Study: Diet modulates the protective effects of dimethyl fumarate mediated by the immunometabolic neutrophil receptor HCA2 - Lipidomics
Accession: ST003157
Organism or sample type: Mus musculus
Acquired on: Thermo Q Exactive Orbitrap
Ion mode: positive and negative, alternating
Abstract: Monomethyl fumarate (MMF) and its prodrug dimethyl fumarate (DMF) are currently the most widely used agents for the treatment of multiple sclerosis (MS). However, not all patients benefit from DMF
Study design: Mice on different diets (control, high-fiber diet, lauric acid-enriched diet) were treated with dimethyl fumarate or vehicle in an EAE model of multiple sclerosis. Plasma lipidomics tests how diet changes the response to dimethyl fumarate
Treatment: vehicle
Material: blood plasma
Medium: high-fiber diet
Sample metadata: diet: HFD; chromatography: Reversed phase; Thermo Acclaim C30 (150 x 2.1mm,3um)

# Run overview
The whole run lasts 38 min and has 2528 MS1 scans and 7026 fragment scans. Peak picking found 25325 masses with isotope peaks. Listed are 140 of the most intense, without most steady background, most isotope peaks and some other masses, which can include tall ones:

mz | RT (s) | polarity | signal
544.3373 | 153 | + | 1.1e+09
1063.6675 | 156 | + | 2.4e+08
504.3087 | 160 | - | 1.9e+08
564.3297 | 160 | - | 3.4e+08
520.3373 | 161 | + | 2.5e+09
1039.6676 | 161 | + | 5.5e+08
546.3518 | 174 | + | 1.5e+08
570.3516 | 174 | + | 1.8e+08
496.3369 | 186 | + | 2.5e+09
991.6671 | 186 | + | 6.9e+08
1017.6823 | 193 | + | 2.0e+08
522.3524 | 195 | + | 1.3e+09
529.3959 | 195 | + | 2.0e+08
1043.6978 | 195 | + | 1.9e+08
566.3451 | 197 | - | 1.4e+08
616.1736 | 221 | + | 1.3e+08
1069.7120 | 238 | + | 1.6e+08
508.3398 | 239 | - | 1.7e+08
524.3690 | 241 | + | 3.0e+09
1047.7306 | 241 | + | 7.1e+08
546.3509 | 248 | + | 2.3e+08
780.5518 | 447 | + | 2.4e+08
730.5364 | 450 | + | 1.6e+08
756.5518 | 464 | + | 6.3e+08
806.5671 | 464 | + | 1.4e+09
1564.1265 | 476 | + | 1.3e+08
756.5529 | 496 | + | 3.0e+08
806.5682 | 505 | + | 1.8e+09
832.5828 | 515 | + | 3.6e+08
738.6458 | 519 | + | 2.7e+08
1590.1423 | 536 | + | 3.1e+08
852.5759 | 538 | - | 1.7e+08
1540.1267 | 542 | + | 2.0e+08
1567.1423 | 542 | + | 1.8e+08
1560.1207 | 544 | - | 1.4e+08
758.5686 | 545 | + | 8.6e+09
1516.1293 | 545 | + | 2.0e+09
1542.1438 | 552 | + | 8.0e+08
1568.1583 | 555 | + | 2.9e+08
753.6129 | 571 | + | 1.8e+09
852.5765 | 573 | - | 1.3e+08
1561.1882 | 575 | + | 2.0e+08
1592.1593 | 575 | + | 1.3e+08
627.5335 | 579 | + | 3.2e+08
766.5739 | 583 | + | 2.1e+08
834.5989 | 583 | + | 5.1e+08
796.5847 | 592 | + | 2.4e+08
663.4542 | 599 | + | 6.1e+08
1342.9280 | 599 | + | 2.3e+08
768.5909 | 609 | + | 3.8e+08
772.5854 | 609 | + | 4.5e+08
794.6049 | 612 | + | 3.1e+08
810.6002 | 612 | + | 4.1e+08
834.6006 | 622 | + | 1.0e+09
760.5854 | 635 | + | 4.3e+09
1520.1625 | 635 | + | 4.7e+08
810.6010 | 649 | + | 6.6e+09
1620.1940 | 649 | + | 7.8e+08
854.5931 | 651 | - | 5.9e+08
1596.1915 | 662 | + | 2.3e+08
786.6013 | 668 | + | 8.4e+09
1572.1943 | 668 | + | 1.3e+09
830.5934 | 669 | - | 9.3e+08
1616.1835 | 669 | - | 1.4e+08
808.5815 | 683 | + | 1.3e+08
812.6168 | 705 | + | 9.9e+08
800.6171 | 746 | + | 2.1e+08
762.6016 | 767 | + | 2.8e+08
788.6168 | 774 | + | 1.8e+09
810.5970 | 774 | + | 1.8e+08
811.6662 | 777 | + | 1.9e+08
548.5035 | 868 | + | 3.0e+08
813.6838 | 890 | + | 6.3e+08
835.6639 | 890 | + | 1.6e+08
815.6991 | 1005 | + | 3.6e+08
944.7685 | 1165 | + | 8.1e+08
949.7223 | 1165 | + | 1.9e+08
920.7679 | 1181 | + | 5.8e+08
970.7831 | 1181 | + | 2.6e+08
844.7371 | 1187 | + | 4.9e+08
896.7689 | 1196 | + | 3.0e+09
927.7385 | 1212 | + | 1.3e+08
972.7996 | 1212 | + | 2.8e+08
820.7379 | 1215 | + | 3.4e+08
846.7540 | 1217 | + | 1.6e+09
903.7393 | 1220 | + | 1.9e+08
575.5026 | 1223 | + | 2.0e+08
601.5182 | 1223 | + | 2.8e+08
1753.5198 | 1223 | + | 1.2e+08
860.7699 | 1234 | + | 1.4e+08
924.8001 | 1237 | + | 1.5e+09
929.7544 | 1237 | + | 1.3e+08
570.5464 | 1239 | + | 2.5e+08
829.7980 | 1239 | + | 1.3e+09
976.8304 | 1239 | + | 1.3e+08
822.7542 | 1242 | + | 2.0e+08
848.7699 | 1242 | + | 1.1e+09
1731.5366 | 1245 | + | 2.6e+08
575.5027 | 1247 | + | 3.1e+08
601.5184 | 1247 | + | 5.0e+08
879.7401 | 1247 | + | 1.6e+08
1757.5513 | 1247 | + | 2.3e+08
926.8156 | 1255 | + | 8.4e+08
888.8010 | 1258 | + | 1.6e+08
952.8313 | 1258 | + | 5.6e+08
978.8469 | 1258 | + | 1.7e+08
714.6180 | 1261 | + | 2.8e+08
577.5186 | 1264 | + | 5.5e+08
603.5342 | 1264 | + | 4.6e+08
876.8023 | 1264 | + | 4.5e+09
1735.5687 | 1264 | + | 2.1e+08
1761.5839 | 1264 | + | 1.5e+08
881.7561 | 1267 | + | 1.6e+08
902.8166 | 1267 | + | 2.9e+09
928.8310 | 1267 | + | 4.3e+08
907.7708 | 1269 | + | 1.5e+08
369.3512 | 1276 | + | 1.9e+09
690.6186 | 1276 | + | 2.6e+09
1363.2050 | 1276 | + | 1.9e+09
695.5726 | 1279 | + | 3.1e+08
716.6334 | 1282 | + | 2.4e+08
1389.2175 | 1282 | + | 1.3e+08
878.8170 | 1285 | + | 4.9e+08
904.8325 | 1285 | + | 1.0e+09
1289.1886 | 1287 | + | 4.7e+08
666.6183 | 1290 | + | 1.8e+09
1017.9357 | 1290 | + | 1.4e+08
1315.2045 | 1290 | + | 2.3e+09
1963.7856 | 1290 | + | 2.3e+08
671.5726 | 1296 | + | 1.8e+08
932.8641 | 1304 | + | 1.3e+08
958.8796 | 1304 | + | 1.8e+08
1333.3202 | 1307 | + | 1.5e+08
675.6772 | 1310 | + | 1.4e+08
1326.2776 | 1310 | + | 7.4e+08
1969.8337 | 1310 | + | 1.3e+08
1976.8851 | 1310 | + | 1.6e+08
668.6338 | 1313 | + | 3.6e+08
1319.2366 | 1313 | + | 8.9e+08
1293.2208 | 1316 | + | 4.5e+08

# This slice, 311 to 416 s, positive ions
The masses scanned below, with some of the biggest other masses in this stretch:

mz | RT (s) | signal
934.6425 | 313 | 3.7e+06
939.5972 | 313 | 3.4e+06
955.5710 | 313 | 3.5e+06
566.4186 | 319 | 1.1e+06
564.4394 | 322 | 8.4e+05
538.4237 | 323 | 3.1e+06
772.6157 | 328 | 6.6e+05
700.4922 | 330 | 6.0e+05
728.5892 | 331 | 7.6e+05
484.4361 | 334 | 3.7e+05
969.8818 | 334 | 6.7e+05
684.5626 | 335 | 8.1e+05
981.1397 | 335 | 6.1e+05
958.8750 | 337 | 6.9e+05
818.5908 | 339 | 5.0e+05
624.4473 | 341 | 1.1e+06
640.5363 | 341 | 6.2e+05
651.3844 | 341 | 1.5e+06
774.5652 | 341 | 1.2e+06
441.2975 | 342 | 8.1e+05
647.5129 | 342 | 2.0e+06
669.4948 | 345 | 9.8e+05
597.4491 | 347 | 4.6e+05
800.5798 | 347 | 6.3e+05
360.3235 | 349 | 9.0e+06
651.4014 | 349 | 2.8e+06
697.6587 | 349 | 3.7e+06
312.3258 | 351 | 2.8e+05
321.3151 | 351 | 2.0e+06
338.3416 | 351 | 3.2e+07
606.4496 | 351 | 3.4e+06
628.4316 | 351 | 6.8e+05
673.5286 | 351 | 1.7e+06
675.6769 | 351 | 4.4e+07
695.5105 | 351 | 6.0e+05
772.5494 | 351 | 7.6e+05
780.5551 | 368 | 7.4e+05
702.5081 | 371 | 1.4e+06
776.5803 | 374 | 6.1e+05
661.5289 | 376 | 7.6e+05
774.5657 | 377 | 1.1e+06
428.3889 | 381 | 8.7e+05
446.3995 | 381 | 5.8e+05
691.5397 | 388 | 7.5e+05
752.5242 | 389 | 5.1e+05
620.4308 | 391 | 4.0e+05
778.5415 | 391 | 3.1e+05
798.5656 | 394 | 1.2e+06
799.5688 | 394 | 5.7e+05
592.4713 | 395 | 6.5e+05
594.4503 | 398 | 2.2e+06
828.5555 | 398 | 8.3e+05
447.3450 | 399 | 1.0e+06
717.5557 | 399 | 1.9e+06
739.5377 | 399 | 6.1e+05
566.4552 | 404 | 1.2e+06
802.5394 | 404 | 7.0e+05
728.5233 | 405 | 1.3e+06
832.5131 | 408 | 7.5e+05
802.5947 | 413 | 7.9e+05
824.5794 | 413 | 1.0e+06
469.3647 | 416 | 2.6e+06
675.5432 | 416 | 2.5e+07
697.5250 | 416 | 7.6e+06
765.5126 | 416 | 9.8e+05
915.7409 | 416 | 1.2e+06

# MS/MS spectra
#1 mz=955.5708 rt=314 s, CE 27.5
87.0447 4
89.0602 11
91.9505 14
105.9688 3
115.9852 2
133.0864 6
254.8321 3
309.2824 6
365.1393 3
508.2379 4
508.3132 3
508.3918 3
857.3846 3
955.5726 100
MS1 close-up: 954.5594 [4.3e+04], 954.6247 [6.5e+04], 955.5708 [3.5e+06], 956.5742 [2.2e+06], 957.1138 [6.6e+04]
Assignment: Best ion formula, uncertain: C56H84KO10+. Another ion of the same compound would help confirm this.

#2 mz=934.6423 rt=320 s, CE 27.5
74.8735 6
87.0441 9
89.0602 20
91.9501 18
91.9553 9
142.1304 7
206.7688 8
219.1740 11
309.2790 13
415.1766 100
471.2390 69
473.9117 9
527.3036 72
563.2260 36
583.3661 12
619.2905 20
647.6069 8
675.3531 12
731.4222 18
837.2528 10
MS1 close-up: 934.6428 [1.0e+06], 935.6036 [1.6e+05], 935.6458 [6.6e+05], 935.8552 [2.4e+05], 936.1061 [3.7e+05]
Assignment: Appears at about the same time as scan 1, and together they fit one molecule, C56H84O10, as [M+K]+ there and [M+NH4]+ here. Assigned product ions: 527.3036 C31H43O7+, 471.2390 C27H35O7+, 415.1766 C23H27O7+. [M+NH4]+ of C56H84O10; best candidate, uncertain: CC(C)(C)c1cc(CCC(=O)OCC(CO)(COC(=O)CCc2cc(C(C)(C)C)c(O)c(C(C)(C)C)c2)COC(=O)CCc2cc(C(C)(C)C)c(O)c(C(C)(C)C)c2)cc(C(C)(C)C)c1O.
Candidates for C56H84O10 [M+NH4]+, with the chance of each:
CC(C)(C)c1cc(CCC(=O)OCC(CO)(COC(=O)CCc2cc(C(C)(C)C)c(O)c(C(C)(C)C)c2)COC(=O)CCc2cc(C(C)(C)C)c(O)c(C(C)(C)C)c2)cc(C(C)(C)C)c1O 0.66
none of these 0.34

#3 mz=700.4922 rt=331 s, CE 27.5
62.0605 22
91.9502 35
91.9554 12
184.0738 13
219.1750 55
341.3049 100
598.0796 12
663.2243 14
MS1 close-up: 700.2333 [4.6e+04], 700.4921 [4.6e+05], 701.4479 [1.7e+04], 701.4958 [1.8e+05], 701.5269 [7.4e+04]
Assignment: Assigned ions: 341.3049 C21H41O3+, 219.1750 C15H23O+, 62.0605 C2H8NO+. Tentatively the lipid PC 30:3 (C38H70NO8P, [M+H]+).

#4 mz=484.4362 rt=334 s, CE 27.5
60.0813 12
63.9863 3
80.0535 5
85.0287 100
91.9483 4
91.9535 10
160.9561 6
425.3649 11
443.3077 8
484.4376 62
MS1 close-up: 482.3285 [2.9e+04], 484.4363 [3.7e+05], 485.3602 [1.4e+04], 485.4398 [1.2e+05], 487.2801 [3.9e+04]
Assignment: Fragment formulas: 85.0287 C4H5O2+, 60.0813 C3H10N+. Fragments are those of a acylcarnitine. Mass fits CAR 22:0, C29H57NO4, as [M+H]+.

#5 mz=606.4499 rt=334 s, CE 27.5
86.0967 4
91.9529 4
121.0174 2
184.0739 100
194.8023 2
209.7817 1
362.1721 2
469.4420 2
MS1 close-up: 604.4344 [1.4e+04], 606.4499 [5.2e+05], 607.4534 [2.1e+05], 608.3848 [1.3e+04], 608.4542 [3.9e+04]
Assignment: Ion C32H65NO7P+, likely [M+H]+ of C32H64NO7P; structure open.

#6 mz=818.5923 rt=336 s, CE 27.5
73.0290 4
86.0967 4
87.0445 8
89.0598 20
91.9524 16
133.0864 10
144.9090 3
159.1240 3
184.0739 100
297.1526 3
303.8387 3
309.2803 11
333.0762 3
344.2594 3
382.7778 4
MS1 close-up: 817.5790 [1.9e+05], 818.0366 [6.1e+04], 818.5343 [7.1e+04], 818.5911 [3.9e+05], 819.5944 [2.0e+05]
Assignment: Probably PC 36:2;O2, C44H84NO10P, as [M+H]+.

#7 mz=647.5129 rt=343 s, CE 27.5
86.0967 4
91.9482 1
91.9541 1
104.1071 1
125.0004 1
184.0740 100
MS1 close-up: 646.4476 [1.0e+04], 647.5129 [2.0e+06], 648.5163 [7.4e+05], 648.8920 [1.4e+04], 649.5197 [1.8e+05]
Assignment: Fragments: 184.0740 C5H15NO4P+, 86.0967 C5H12N+. Level 3: SM 30:1;O2 | C35H71N2O6P | [M+H]+. Only the total of carbons and double bonds is known.

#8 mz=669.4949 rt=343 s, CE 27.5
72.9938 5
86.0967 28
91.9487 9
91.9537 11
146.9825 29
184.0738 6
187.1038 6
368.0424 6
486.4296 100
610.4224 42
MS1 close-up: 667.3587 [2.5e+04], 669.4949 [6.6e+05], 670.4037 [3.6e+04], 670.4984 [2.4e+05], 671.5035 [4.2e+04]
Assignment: Appears at about the same time as scan 7, and the two masses fit one molecule, C35H71N2O6P, as [M+H]+ there and [M+Na]+ here. The ion is then C35H71N2NaO6P+.

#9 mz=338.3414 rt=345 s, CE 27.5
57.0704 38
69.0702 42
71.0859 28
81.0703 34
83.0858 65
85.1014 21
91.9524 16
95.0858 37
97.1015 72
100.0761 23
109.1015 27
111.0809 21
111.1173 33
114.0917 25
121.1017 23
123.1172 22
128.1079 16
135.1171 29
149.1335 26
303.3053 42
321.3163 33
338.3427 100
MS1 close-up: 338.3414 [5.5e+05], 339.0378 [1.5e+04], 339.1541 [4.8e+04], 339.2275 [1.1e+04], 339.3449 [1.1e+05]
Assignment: Fragment formulas: 303.3053 C22H39+, 97.1015 C7H13+, 83.0858 C6H11+, 69.0702 C5H9+. FA 22:1 amide, C22H43NO, [M+H]+ (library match).

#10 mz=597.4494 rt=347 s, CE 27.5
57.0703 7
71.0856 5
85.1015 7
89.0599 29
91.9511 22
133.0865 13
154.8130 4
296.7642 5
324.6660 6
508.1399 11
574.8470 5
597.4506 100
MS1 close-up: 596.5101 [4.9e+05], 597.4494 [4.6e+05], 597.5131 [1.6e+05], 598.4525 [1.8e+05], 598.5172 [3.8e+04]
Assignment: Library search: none. Formula: undetermined. Low-mass fragments fit 89.0599 C4H9O2+, 85.1015 C6H13+, 71.0856 C5H11+, 57.0703 C4H9+. Commonly read as 89.0599 (polyethylene glycol unit), though other structures fit.

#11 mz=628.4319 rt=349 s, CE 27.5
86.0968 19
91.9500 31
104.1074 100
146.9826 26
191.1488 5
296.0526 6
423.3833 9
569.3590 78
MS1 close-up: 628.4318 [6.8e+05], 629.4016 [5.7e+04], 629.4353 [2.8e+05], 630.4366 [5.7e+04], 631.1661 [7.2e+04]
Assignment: This mass peaks at the same time as that of scan 5, and the two masses fit one molecule, C32H64NO7P, as [M+H]+ there and [M+Na]+ here. Probably LPC 24:1, C32H64NO7P, as [M+Na]+.

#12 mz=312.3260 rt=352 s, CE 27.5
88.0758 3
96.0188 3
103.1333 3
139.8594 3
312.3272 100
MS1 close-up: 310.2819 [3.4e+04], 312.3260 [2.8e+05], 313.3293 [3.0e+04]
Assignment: Best ion formula, uncertain: C20H42NO+.

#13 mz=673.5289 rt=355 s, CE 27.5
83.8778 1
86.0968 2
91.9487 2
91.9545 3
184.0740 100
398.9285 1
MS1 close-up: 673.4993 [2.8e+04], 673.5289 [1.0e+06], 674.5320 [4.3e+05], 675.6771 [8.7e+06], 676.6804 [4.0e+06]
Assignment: Lipid: SM 32:2;O2 (C37H73N2O6P, [M+H]+).

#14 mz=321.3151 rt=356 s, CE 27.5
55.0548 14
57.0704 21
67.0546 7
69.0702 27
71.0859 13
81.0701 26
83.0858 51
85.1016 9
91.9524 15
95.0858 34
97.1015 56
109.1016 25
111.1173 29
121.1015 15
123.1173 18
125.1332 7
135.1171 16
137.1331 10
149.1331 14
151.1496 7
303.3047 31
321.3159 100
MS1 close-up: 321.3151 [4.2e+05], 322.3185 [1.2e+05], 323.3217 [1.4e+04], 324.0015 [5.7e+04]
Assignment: Appears at about the same time as scan 9, and together they fit one molecule, C22H43NO, as [M+H]+ there and [M+H-NH3]+ here. That would make the ion C22H41O+.

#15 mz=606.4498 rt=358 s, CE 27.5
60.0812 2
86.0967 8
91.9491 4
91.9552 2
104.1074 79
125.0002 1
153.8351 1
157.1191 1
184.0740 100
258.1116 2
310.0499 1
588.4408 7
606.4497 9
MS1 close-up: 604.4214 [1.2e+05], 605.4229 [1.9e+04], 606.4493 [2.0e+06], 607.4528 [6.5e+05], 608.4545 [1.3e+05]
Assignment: Appears at about the same time as scan 11, and the two masses fit one molecule, C32H64NO7P, as [M+Na]+ there and [M+H]+ here. Peaks explained: 184.0740 C5H15NO4P+, 104.1074 C5H14NO+, 86.0967 C5H12N+. LPC 24:1, C32H64NO7P, [M+H]+; lysophosphatidylcholine by its class-specific fragments.

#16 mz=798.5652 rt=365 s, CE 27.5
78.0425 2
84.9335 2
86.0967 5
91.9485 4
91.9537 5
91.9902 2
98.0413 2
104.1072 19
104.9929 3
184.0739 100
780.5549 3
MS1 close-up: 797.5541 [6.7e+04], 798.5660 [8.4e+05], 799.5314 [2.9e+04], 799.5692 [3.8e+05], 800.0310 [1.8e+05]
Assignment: Assigned ions: 184.0739 C5H15NO4P+, 104.1072 C5H14NO+, 86.0967 C5H12N+. Lipid PC 36:4;O (C44H80NO9P, [M+H]+); chains and positions are not fixed.

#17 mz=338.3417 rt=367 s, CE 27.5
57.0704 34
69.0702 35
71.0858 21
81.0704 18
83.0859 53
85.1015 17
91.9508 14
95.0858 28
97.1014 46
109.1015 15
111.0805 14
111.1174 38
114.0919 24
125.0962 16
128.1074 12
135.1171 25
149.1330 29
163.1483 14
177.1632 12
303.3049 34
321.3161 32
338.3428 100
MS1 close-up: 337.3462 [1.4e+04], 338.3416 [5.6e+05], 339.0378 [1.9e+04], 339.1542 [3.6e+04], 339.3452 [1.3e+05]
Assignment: Assigned product ions: 97.1014 C7H13+, 83.0859 C6H11+. FA 22:1 amide, C22H43NO, [M+H]+ (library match). The chain is known only by its carbons and double bonds.

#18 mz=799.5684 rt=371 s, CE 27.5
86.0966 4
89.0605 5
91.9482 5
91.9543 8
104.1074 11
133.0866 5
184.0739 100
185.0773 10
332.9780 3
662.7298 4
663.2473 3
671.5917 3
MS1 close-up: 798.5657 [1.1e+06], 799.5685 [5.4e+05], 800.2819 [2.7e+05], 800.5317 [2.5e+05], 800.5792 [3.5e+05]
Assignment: Probably PC 36:4;O, C44H80NO9P, as [M+H]+. What was isolated is the M+1 isotope of that ion.

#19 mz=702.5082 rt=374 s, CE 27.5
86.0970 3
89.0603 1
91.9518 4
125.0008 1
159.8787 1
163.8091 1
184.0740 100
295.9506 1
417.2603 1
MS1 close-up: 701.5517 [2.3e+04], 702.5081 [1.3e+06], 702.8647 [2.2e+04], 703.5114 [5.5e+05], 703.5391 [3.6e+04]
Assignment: [M+H]+ of PC 30:2, C38H72NO8P (rule-based lipid annotation). Only the total of carbons and double bonds is known.

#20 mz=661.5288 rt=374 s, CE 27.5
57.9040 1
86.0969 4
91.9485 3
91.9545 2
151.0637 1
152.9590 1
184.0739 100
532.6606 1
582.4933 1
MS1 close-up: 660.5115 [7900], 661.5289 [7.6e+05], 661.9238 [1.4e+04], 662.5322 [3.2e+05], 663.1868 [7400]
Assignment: Fragments are those of a sphingomyelin. Mass fits SM 31:1;O2, C36H73N2O6P, as [M+H]+.

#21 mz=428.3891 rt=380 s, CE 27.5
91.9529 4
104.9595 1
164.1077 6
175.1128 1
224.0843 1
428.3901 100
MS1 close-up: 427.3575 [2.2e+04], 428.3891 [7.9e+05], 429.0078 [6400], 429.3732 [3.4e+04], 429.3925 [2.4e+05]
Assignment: Ion formula C29H50NO+; adduct and structure open. Another ion of the same compound would help confirm this.

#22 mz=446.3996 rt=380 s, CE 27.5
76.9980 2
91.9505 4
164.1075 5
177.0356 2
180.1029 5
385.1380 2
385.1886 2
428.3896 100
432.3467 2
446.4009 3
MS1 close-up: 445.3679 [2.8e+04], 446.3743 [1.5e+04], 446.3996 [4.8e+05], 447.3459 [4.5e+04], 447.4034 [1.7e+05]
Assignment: Assigned ions: 428.3896 C29H50NO+, 180.1029 C10H14NO2+, 164.1075 C10H14NO+. Ion formula C29H52NO2+; adduct and structure open.

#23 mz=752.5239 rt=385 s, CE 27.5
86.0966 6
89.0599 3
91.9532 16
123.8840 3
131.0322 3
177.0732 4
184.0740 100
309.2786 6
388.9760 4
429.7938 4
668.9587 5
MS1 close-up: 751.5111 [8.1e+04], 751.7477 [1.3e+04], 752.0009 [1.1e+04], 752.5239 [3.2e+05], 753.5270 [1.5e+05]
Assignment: Peaks explained: 309.2786 C20H37O2+, 184.0740 C5H15NO4P+, 86.0966 C5H12N+. Level 3: PC 34:5 | C42H74NO8P | [M+H]+.

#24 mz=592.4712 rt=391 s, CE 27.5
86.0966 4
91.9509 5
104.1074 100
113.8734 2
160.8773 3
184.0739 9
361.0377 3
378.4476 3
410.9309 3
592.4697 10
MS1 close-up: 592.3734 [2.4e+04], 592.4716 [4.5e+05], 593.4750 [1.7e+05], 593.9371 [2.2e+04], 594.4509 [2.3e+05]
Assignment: Peaks explained: 184.0739 C5H15NO4P+, 104.1074 C5H14NO+, 86.0966 C5H12N+. Lipid LPC O-24:1 (C32H66NO6P, [M+H]+); chains and positions are not fixed.

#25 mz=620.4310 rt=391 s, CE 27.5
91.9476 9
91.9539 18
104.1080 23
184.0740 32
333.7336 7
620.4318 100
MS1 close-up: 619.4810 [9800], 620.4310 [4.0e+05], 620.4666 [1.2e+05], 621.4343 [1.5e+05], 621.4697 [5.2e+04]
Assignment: Peaks explained: 184.0740 C5H15NO4P+, 104.1080 C5H14NO+. Fragments are those of a phosphatidylcholine. Mass fits PC 24:1, C32H62NO8P, as [M+H]+.

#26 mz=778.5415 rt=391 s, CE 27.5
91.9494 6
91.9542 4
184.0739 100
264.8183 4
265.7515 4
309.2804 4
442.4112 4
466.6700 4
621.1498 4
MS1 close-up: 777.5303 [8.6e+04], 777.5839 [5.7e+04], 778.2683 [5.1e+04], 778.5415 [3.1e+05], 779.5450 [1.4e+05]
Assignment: Fragments: 309.2804 C20H37O2+, 184.0739 C5H15NO4P+. Fragments are those of a phosphatidylcholine. Mass fits PC 36:6, C44H76NO8P, as [M+H]+.

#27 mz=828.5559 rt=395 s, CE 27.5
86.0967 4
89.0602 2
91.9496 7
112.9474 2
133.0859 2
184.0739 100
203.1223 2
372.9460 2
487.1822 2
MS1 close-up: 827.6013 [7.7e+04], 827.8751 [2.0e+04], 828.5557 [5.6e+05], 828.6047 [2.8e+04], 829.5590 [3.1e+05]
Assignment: Fragments: 184.0739 C5H15NO4P+, 86.0967 C5H12N+. Lipid: PC 40:9 (C48H78NO8P, [M+H]+).

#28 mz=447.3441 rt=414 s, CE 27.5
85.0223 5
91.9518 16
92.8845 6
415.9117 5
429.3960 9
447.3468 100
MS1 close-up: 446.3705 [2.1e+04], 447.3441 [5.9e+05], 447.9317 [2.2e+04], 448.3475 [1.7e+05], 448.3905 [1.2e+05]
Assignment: Best ion formula, uncertain: C28H47O4+. Another ion of the same compound would help confirm this.

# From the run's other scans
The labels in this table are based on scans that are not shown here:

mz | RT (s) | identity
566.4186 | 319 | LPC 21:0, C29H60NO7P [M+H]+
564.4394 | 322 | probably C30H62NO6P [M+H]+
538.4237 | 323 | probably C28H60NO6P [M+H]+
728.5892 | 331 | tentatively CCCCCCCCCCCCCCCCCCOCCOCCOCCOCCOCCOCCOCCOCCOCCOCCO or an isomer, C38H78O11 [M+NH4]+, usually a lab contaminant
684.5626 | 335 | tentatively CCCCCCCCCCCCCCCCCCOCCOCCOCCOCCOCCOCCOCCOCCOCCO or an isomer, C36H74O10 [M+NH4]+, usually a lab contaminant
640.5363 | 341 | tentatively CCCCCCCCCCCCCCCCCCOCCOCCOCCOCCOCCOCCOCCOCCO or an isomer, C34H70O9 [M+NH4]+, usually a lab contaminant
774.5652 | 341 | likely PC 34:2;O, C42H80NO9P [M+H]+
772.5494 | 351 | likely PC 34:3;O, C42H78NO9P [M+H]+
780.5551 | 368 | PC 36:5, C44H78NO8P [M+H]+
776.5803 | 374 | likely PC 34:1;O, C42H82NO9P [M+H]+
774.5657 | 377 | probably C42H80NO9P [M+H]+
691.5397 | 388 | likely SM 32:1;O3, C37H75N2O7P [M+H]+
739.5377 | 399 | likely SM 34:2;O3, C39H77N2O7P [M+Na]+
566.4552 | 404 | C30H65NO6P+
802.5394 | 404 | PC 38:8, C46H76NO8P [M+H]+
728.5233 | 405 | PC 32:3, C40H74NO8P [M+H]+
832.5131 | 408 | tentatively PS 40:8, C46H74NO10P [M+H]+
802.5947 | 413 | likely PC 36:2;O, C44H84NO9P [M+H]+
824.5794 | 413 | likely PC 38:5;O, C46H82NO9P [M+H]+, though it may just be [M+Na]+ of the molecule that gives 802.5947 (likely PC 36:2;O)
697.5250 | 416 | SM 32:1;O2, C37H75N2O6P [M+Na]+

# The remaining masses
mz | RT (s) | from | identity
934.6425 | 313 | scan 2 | tentatively CC(C)(C)c1cc(CCC(=O)OCC(CO)(COC(=O)CCc2cc(C(C)(C)C)c(O)c(C(C)(C)C)c2)COC(=O)CCc2cc(C(C)(C)C)c(O)c(C(C)(C)C)c2)cc(C(C)(C)C)c1O, C56H84O10 [M+NH4]+, usually a lab contaminant
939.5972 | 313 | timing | probably [M+Na]+ of the molecule that gives 934.6425 (C56H84O10), usually a lab contaminant
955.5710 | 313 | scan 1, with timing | probably [M+K]+ of the molecule that gives 934.6425 (C56H84O10), usually a lab contaminant
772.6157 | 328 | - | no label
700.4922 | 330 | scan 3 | tentatively PC 30:3, C38H70NO8P [M+H]+
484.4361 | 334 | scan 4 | CAR 22:0, C29H57NO4 [M+H]+
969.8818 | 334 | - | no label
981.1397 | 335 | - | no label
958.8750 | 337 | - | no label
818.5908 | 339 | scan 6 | likely PC 36:2;O2, C44H84NO10P [M+H]+
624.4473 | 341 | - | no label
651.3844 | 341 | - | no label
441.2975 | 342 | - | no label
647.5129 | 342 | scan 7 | SM 30:1;O2, C35H71N2O6P [M+H]+
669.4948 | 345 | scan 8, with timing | probably [M+Na]+ of the molecule that gives 647.5129 (SM 30:1;O2)
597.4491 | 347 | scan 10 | no label
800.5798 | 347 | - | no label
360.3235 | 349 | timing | probably [M+Na]+ of the molecule that gives 338.3416 (putatively FA 22:1 amide), usually a lab contaminant
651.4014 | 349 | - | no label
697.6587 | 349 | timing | probably [2M+Na]+ of the molecule that gives 338.3416 (putatively FA 22:1 amide), usually a lab contaminant
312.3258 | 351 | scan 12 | tentatively C20H42NO+
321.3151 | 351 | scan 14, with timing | probably [M+H-NH3]+ of the molecule that gives 338.3416 (putatively FA 22:1 amide), usually a lab contaminant
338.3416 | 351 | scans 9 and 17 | putatively FA 22:1 amide, C22H43NO [M+H]+, usually a lab contaminant
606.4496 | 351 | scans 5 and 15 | LPC 24:1, C32H64NO7P [M+H]+
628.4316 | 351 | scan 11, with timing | probably [M+Na]+ of the molecule that gives 606.4496 (LPC 24:1)
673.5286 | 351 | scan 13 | SM 32:2;O2, C37H73N2O6P [M+H]+
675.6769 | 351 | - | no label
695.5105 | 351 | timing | probably [M+Na]+ of the molecule that gives 673.5286 (SM 32:2;O2)
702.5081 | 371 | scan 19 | PC 30:2, C38H72NO8P [M+H]+
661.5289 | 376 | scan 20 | SM 31:1;O2, C36H73N2O6P [M+H]+
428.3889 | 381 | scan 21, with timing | C29H50NO+, probably an in-source fragment of the molecule that gives 446.3995 (C29H52NO2+)
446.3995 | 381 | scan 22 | C29H52NO2+
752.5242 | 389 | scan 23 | PC 34:5, C42H74NO8P [M+H]+
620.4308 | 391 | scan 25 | PC 24:1, C32H62NO8P [M+H]+
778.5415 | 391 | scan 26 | PC 36:6, C44H76NO8P [M+H]+
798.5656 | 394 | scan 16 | PC 36:4;O, C44H80NO9P [M+H]+
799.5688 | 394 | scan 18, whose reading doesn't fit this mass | no label
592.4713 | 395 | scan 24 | LPC O-24:1, C32H66NO6P [M+H]+
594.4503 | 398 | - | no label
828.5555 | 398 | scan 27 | PC 40:9, C48H78NO8P [M+H]+
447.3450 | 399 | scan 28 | tentatively C28H47O4+
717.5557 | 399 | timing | probably [M+H]+ of the molecule that gives 739.5377 (likely SM 34:2;O3)
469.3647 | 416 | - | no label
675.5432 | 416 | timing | probably [M+H]+ of the molecule that gives 697.5250 (SM 32:1;O2)
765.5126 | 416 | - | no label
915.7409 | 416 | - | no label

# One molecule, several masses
- At 313 s, 3 masses probably come from one molecule, tentatively CC(C)(C)c1cc(CCC(=O)OCC(CO)(COC(=O)CCc2cc(C(C)(C)C)c(O)c(C(C)(C)C)c2)COC(=O)CCc2cc(C(C)(C)C)c(O)c(C(C)(C)C)c2)cc(C(C)(C)C)c1O (C56H84O10), usually a lab contaminant: 934.6425 [M+NH4]+, 939.5972 [M+Na]+ and 955.5710 [M+K]+.
- At 342 s, 2 masses probably come from one molecule, SM 30:1;O2 (C35H71N2O6P): 647.5129 [M+H]+ and 669.4948 [M+Na]+.
- At 351 s, 4 masses probably come from one molecule, putatively FA 22:1 amide (C22H43NO), usually a lab contaminant: 338.3416 [M+H]+, 360.3235 [M+Na]+, 697.6587 [2M+Na]+ and 321.3151 [M+H-NH3]+.
- At 351 s, 2 masses probably come from one molecule, LPC 24:1 (C32H64NO7P): 606.4496 [M+H]+ and 628.4316 [M+Na]+.
- At 351 s, 2 masses probably come from one molecule, SM 32:2;O2 (C37H73N2O6P): 673.5286 [M+H]+ and 695.5105 [M+Na]+.
- At 399 s, 2 masses probably come from one molecule, likely SM 34:2;O3 (C39H77N2O7P): 739.5377 [M+Na]+ and 717.5557 [M+H]+.
- At 416 s, 2 masses probably come from one molecule, SM 32:1;O2 (C37H75N2O6P): 697.5250 [M+Na]+ and 675.5432 [M+H]+.